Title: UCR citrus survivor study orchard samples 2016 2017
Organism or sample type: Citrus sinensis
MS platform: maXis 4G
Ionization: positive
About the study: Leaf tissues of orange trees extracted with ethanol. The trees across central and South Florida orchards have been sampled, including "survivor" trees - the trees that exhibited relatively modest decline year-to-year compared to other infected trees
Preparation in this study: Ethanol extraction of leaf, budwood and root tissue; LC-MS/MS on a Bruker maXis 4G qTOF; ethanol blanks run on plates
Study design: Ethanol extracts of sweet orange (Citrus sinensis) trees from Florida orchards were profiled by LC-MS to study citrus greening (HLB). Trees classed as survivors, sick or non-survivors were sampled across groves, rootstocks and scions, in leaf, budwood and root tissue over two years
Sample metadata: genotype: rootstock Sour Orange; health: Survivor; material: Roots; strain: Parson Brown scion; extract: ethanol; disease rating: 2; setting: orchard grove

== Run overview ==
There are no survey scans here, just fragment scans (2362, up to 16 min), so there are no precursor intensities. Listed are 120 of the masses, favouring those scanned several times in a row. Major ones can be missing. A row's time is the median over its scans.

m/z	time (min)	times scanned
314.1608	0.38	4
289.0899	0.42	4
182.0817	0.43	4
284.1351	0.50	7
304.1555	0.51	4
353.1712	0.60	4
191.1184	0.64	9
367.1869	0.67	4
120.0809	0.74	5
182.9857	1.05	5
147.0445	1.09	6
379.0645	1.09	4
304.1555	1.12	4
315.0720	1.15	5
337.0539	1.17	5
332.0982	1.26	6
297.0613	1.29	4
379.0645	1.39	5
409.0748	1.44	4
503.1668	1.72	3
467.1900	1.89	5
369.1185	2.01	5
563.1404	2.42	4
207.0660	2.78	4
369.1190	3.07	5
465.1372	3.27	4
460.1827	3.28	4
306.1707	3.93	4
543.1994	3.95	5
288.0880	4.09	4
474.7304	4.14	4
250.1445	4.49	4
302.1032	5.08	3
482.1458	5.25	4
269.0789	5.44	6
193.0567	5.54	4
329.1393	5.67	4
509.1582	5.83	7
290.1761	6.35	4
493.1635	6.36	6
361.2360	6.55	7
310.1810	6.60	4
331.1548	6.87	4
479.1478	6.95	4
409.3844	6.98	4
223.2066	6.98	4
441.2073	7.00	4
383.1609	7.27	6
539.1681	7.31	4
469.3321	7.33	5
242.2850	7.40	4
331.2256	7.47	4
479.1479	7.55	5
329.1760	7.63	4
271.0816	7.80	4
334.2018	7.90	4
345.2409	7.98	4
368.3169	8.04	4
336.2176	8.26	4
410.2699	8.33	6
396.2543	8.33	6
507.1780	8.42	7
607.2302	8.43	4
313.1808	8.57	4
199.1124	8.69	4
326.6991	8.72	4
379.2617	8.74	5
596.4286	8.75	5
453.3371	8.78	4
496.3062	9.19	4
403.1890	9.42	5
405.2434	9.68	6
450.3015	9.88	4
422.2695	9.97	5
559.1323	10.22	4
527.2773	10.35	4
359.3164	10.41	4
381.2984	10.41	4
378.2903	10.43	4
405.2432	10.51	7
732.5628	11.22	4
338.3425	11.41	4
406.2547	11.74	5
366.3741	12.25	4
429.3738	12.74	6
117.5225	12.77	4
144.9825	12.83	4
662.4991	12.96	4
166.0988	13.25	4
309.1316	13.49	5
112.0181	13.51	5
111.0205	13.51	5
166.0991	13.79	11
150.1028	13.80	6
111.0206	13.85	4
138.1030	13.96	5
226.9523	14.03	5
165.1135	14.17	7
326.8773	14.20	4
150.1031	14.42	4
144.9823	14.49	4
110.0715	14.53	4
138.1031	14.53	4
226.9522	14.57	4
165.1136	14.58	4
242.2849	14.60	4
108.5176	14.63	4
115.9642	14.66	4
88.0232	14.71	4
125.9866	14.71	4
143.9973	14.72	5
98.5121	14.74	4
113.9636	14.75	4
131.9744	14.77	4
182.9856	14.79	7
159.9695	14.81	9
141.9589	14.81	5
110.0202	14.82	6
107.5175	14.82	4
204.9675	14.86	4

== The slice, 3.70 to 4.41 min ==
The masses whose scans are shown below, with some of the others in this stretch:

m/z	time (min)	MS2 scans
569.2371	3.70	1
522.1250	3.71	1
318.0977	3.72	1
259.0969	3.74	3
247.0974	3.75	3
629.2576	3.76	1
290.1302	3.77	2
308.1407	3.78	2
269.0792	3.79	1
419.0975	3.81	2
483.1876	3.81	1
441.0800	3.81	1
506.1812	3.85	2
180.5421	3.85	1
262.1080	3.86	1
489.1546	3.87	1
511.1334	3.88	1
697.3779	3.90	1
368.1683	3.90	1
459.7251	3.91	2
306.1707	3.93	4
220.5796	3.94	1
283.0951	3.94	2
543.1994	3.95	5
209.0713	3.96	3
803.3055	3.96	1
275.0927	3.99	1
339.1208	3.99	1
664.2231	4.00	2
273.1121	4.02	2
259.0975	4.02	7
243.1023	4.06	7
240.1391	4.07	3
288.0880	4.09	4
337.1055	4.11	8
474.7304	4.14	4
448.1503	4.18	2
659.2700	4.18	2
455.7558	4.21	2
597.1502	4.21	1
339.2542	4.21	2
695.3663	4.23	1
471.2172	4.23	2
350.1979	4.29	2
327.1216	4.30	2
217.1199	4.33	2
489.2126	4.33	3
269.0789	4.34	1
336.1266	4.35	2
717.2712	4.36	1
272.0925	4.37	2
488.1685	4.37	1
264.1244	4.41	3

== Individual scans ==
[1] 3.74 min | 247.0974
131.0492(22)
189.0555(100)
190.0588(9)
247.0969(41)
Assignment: Tentatively 7-methoxy-8-(3-oxobutyl)chromen-2-one, COc1ccc2ccc(=O)oc2c1CCC(C)=O or a related isomer (C14H14O4, [M+H]+). Estimated probability 0.51. Class: Coumarins and derivatives.
Ranked candidates for C14H14O4 [M+H]+:
- 0.42 7-methoxy-8-(3-oxobutyl)chromen-2-one, COc1ccc2ccc(=O)oc2c1CCC(C)=O
- 0.58 not listed
Peaks:
- m/z 131.0492 C9H7O+
- m/z 189.0555 C11H9O3+ (loss of C3H6O)
- m/z 247.0969 C14H15O4+ (precursor)

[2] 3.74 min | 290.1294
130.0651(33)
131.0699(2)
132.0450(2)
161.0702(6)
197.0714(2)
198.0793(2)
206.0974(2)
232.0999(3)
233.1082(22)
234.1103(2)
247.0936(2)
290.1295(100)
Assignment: Ion C18H16N3O+, likely [M+H]+ of C18H15N3O; structure open. Estimated probability 0.91.
Peaks:
- m/z 130.0651 C9H8N+
- m/z 132.0450 C8H6NO+
- m/z 197.0714 C12H9N2O+ (loss of C6H7N)
- m/z 206.0974 C15H12N+ (loss of C3H4N2O)
- m/z 233.1082 C16H13N2+ (loss of C2H3NO)
- m/z 290.1295 C18H16N3O+ (precursor)

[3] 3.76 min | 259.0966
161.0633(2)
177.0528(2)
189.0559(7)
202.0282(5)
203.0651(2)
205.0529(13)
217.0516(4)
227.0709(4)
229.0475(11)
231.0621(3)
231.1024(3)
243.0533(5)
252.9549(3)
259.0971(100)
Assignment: The ion is C15H15O4+. This scan alone may not settle the call.

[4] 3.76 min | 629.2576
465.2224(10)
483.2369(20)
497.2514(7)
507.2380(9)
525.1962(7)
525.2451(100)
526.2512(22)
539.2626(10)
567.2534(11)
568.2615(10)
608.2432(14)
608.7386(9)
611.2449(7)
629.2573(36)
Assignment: Ion C31H42NaO12+, likely [M+Na]+ of C31H42O12; structure open.

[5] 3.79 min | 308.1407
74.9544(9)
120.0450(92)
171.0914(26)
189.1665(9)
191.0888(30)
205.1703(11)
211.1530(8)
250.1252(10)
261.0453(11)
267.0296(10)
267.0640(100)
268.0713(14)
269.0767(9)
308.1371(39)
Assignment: Best ion formula, uncertain: C18H18N3O2+. This scan alone may not settle the call. Much of the strong signal is not assigned to this ion.

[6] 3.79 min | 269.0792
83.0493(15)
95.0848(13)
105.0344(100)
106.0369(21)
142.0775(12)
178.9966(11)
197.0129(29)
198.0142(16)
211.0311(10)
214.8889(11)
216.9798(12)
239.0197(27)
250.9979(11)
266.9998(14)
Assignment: Appears at about the same time as scan 1, and the two masses fit one molecule, C14H14O4, as [M+H]+ there and [M+Na]+ here. From this scan alone: By mass alone: 83.0493 C5H7O+.

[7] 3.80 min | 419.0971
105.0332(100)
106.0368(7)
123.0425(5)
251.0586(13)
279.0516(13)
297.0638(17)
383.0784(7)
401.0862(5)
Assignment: Best ion formula, uncertain: C20H19O10+. This scan alone may not settle the call. Estimated probability 0.73.
Peaks:
- m/z 105.0332 C7H5O+

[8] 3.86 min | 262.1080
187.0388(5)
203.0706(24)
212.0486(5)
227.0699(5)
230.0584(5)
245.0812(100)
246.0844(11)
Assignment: The ion is C14H16NO4+. Estimated probability 1.00.
Peaks:
- m/z 187.0388 C11H7O3+ (loss of C3H9NO)
- m/z 203.0706 C12H11O3+ (loss of C2H5NO)
- m/z 227.0699 C14H11O3+ (loss of H2O + NH3)
- m/z 245.0812 C14H13O4+ (loss of NH3)

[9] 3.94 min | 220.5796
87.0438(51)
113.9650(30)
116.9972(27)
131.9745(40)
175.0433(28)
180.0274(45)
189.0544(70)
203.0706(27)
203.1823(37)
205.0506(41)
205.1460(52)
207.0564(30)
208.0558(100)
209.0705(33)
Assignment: No annotation.

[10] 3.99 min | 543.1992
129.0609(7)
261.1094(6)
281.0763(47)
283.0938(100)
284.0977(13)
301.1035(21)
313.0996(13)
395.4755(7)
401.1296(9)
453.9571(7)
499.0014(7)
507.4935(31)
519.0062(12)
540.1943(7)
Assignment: The ion is C30H32NaO8+. This scan alone may not settle the call.

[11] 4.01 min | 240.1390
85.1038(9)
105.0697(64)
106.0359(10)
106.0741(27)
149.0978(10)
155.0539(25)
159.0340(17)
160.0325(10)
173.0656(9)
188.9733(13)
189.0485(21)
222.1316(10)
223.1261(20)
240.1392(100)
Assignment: The ion is C16H18NO+. This scan alone may not settle the call.

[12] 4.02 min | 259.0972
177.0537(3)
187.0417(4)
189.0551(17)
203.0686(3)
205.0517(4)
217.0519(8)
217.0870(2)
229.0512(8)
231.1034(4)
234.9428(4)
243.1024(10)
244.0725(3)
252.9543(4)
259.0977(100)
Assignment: The ion is C15H15O4+. This scan alone may not settle the call.

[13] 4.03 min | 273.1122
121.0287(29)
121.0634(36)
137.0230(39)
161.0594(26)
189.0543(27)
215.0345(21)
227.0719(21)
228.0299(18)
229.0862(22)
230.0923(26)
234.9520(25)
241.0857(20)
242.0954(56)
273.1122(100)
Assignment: Best ion formula, uncertain: C16H17O4+. This scan alone may not settle the call.

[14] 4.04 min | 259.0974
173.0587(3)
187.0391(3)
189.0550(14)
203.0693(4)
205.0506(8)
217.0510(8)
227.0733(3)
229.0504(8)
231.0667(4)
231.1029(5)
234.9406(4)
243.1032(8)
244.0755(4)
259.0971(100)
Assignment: Ion C15H15O4+, likely [M+H]+ of C15H14O4; structure open.

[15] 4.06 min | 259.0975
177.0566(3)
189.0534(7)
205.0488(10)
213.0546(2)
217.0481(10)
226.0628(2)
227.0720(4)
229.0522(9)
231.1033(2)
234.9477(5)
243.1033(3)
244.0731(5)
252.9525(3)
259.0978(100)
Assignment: The ion is C15H15O4+. This scan alone may not settle the call.

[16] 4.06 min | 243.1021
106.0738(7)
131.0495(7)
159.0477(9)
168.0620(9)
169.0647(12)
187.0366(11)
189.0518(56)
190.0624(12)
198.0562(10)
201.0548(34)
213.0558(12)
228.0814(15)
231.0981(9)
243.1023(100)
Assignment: The ion is C15H15O3+. This scan alone may not settle the call.

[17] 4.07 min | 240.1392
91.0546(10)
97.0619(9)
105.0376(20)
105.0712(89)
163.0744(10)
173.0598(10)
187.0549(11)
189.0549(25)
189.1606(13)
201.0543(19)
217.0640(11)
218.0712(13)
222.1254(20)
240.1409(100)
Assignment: By mass alone: 91.0546 C7H7+.

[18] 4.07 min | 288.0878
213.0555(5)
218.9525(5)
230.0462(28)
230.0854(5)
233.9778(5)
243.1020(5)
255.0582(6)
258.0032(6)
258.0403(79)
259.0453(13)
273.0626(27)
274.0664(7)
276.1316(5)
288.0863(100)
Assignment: Ion C15H14NO5+, likely [M+H]+ of C15H13NO5; structure open. Estimated probability 0.84.
Ranked candidates for C15H13NO5 [M+H]+:
- 0.16 Citrusinine II, COc1c(O)cc(O)c2c(=O)c3cccc(O)c3n(C)c12
- 0.10 Grandisine III, COc1c(O)ccc2c(=O)c3c(O)cc(O)cc3n(C)c12
- 0.04 1,5-dihydroxy-3,4-dimethoxy-10H-acridin-9-one, COc1cc(O)c2c(=O)c3cccc(O)c3[nH]c2c1OC
- 0.03 2-(4,8-dimethoxyfuro[2,3-b]quinolin-7-yl)oxyacetaldehyde, COc1c2ccoc2nc2c(OC)c(OCC=O)ccc12
- 0.03 1,3,5-trihydroxy-2-methoxy-10-methylacridin-9-one, COc1c(O)cc2c(c1O)c(=O)c1cccc(O)c1n2C
- 0.64 not listed
Peaks:
- m/z 213.0555 C13H9O3+ (loss of C2H5NO2)
- m/z 230.0462 C12H8NO4+ (loss of C3H6O)
- m/z 258.0403 C13H8NO5+ (loss of C2H6)
- m/z 288.0863 C15H14NO5+ (precursor)

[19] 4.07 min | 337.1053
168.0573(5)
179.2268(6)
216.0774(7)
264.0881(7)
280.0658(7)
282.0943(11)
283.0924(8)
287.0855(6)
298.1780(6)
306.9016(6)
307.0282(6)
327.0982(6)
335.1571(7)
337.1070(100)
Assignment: Best ion formula, uncertain: C18H18NaO5+. This ion alone may not settle the call.

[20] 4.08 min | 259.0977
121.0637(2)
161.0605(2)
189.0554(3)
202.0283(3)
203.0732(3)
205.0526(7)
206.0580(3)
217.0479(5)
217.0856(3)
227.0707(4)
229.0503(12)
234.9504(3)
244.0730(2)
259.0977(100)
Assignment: The ion is C15H15O4+.

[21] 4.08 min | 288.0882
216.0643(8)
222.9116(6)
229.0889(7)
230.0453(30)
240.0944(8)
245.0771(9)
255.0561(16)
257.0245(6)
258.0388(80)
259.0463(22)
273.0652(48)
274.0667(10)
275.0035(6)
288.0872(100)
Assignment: Best ion formula, uncertain: C15H14NO5+.

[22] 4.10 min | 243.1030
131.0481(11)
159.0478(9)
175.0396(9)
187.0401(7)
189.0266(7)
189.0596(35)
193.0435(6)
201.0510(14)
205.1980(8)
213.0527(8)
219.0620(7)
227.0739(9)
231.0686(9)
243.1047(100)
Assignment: Losses from the precursor: C4H8 to 187.0401, C5H8 to 175.0396.

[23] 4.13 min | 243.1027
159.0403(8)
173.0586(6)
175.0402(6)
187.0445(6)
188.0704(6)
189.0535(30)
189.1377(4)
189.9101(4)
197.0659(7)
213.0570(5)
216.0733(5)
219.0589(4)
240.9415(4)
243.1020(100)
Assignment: Best ion formula, uncertain: C15H15O3+.

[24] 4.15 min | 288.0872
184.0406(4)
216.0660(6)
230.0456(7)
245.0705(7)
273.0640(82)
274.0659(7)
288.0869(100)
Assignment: Ion C15H14NO5+, likely [M+H]+ of C15H13NO5; structure open. Estimated probability 1.00.
Peaks:
- m/z 184.0406 C11H6NO2+
- m/z 216.0660 C12H10NO3+ (loss of C3H4O2)
- m/z 230.0456 C12H8NO4+ (loss of C3H6O)
- m/z 273.0640 C14H11NO5+•
- m/z 288.0869 C15H14NO5+ (precursor)

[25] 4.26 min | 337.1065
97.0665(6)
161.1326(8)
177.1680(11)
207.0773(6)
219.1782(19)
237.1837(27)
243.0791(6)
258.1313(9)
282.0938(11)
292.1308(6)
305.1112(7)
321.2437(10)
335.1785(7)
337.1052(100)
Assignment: Best ion formula, uncertain: C18H18NaO5+. This ion alone may not settle the call.

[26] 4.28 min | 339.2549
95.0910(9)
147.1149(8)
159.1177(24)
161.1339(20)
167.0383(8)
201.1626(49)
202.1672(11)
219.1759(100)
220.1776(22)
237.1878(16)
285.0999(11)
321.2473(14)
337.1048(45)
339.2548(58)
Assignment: The ion is C20H35O4+. This scan alone may not settle the call.

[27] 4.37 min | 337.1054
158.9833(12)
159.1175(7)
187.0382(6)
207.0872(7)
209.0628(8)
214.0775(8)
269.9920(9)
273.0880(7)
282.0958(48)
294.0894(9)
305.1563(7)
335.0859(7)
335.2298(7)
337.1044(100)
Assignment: Best ion formula, uncertain: C18H18NaO5+. This ion alone may not settle the call.

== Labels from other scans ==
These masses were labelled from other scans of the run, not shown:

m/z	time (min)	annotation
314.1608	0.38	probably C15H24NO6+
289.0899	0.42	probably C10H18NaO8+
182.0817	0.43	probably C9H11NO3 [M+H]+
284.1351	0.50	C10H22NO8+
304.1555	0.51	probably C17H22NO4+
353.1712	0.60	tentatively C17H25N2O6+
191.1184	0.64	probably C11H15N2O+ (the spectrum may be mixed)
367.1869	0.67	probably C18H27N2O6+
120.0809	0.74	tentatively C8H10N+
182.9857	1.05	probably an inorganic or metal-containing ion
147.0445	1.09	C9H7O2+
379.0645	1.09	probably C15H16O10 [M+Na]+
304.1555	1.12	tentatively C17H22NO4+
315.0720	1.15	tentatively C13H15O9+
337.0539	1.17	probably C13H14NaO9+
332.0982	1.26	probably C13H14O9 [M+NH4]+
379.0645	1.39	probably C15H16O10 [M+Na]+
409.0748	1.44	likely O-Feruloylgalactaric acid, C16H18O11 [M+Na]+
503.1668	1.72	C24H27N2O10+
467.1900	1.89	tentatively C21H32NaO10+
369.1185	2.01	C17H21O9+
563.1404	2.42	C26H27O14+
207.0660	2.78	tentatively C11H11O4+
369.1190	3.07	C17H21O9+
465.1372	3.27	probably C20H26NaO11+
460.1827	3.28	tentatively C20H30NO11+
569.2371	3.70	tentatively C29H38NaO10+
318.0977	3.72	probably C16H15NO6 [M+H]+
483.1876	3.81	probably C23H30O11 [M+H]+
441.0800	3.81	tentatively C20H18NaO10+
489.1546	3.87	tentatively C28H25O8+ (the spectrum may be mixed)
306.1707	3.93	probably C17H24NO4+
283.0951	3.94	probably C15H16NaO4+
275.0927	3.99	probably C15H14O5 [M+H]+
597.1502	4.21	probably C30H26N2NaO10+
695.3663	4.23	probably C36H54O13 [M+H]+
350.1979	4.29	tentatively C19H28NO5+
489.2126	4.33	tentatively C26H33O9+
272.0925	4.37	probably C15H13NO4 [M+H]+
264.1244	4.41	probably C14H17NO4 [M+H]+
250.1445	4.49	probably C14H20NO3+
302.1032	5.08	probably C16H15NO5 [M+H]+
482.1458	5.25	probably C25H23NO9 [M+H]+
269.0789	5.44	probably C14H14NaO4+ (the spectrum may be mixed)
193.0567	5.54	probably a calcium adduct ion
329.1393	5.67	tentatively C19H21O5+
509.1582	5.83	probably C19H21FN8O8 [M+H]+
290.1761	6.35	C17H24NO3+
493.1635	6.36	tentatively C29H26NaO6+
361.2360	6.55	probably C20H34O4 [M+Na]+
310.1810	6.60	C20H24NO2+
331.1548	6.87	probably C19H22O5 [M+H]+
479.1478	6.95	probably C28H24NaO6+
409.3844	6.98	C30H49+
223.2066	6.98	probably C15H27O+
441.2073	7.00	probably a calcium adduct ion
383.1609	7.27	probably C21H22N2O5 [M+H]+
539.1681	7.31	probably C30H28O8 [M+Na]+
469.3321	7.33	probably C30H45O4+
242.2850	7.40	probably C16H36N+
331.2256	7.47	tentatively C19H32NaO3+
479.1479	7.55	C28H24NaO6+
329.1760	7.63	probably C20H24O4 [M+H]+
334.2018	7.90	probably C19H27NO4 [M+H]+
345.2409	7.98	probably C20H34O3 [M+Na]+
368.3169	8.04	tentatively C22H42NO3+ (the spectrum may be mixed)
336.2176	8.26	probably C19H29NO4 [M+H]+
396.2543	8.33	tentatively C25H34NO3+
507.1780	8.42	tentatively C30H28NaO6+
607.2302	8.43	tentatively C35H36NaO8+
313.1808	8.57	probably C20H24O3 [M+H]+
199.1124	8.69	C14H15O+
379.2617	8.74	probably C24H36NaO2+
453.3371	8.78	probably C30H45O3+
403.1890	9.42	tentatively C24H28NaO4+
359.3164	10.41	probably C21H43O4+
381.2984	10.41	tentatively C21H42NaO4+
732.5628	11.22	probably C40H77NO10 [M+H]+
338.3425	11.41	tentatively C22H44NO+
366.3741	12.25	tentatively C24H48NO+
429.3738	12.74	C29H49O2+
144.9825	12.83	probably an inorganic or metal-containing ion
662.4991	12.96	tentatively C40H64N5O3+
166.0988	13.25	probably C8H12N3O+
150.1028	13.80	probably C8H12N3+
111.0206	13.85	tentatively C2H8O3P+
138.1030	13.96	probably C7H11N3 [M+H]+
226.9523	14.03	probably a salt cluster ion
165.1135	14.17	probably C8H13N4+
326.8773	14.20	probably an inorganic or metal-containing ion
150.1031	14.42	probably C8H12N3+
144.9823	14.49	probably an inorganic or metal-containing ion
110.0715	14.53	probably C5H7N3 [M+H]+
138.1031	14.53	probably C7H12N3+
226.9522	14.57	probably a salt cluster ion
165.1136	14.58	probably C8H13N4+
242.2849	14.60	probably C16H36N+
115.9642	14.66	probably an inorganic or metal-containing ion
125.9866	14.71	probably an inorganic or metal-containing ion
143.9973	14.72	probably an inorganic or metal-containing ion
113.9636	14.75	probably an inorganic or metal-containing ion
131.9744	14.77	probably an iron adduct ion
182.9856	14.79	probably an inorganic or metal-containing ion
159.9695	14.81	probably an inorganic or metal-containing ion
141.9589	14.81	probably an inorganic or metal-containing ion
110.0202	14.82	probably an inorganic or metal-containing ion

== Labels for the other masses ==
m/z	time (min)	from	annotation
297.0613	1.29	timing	probably [M+H-H2O]+ of the molecule that gives 332.0982 (C13H14O9)
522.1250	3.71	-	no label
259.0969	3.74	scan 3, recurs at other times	probably C15H15O4+ (perhaps background, or a peak's tail)
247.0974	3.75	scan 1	tentatively 7-methoxy-8-(3-oxobutyl)chromen-2-one or an isomer, C14H14O4 [M+H]+
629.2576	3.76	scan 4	probably C31H42O12 [M+Na]+
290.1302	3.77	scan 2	probably C18H15N3O [M+H]+
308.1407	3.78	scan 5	tentatively C18H18N3O2+ (the spectrum may be mixed)
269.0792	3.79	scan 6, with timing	probably [M+Na]+ of the molecule that gives 247.0974 (tentatively 7-methoxy-8-(3-oxobutyl)chromen-2-one or an isomer)
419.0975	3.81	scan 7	tentatively C20H19O10+
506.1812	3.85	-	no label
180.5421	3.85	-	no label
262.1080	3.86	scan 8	C14H16NO4+
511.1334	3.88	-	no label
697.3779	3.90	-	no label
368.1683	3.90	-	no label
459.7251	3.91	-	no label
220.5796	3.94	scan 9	no label
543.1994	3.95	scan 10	probably C30H32NaO8+
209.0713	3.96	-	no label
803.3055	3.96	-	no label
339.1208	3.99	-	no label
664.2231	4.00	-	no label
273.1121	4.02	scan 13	tentatively C16H17O4+
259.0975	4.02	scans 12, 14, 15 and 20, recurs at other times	probably C15H14O4 [M+H]+ (perhaps background, or a peak's tail)
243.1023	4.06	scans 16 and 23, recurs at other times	probably C15H15O3+ (perhaps background, or a peak's tail)
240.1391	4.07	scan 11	probably C16H18NO+
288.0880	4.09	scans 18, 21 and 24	probably C15H13NO5 [M+H]+
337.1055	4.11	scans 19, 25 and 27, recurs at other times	tentatively C18H18NaO5+ (perhaps background, or a peak's tail)
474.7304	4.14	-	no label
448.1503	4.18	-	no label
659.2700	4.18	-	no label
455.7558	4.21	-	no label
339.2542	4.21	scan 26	probably C20H35O4+
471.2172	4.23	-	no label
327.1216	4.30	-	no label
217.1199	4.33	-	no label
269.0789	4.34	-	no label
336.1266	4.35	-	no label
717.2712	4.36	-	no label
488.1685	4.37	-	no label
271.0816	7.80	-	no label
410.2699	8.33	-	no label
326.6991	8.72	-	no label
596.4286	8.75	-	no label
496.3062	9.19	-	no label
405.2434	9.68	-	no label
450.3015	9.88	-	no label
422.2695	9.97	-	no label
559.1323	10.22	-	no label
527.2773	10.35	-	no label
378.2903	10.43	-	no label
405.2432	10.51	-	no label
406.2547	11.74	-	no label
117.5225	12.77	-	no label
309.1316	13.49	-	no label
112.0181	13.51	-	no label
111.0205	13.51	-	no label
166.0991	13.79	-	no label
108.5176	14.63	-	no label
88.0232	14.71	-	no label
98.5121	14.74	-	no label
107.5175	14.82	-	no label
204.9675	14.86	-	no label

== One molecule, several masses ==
- At 1.26 min, 2 masses probably come from one molecule, C13H14O9: 332.0982 [M+NH4]+ and 297.0613 [M+H-H2O]+.
- At 3.75 min, 2 masses probably come from one molecule, tentatively 7-methoxy-8-(3-oxobutyl)chromen-2-one or an isomer (C14H14O4): 247.0974 [M+H]+ and 269.0792 [M+Na]+.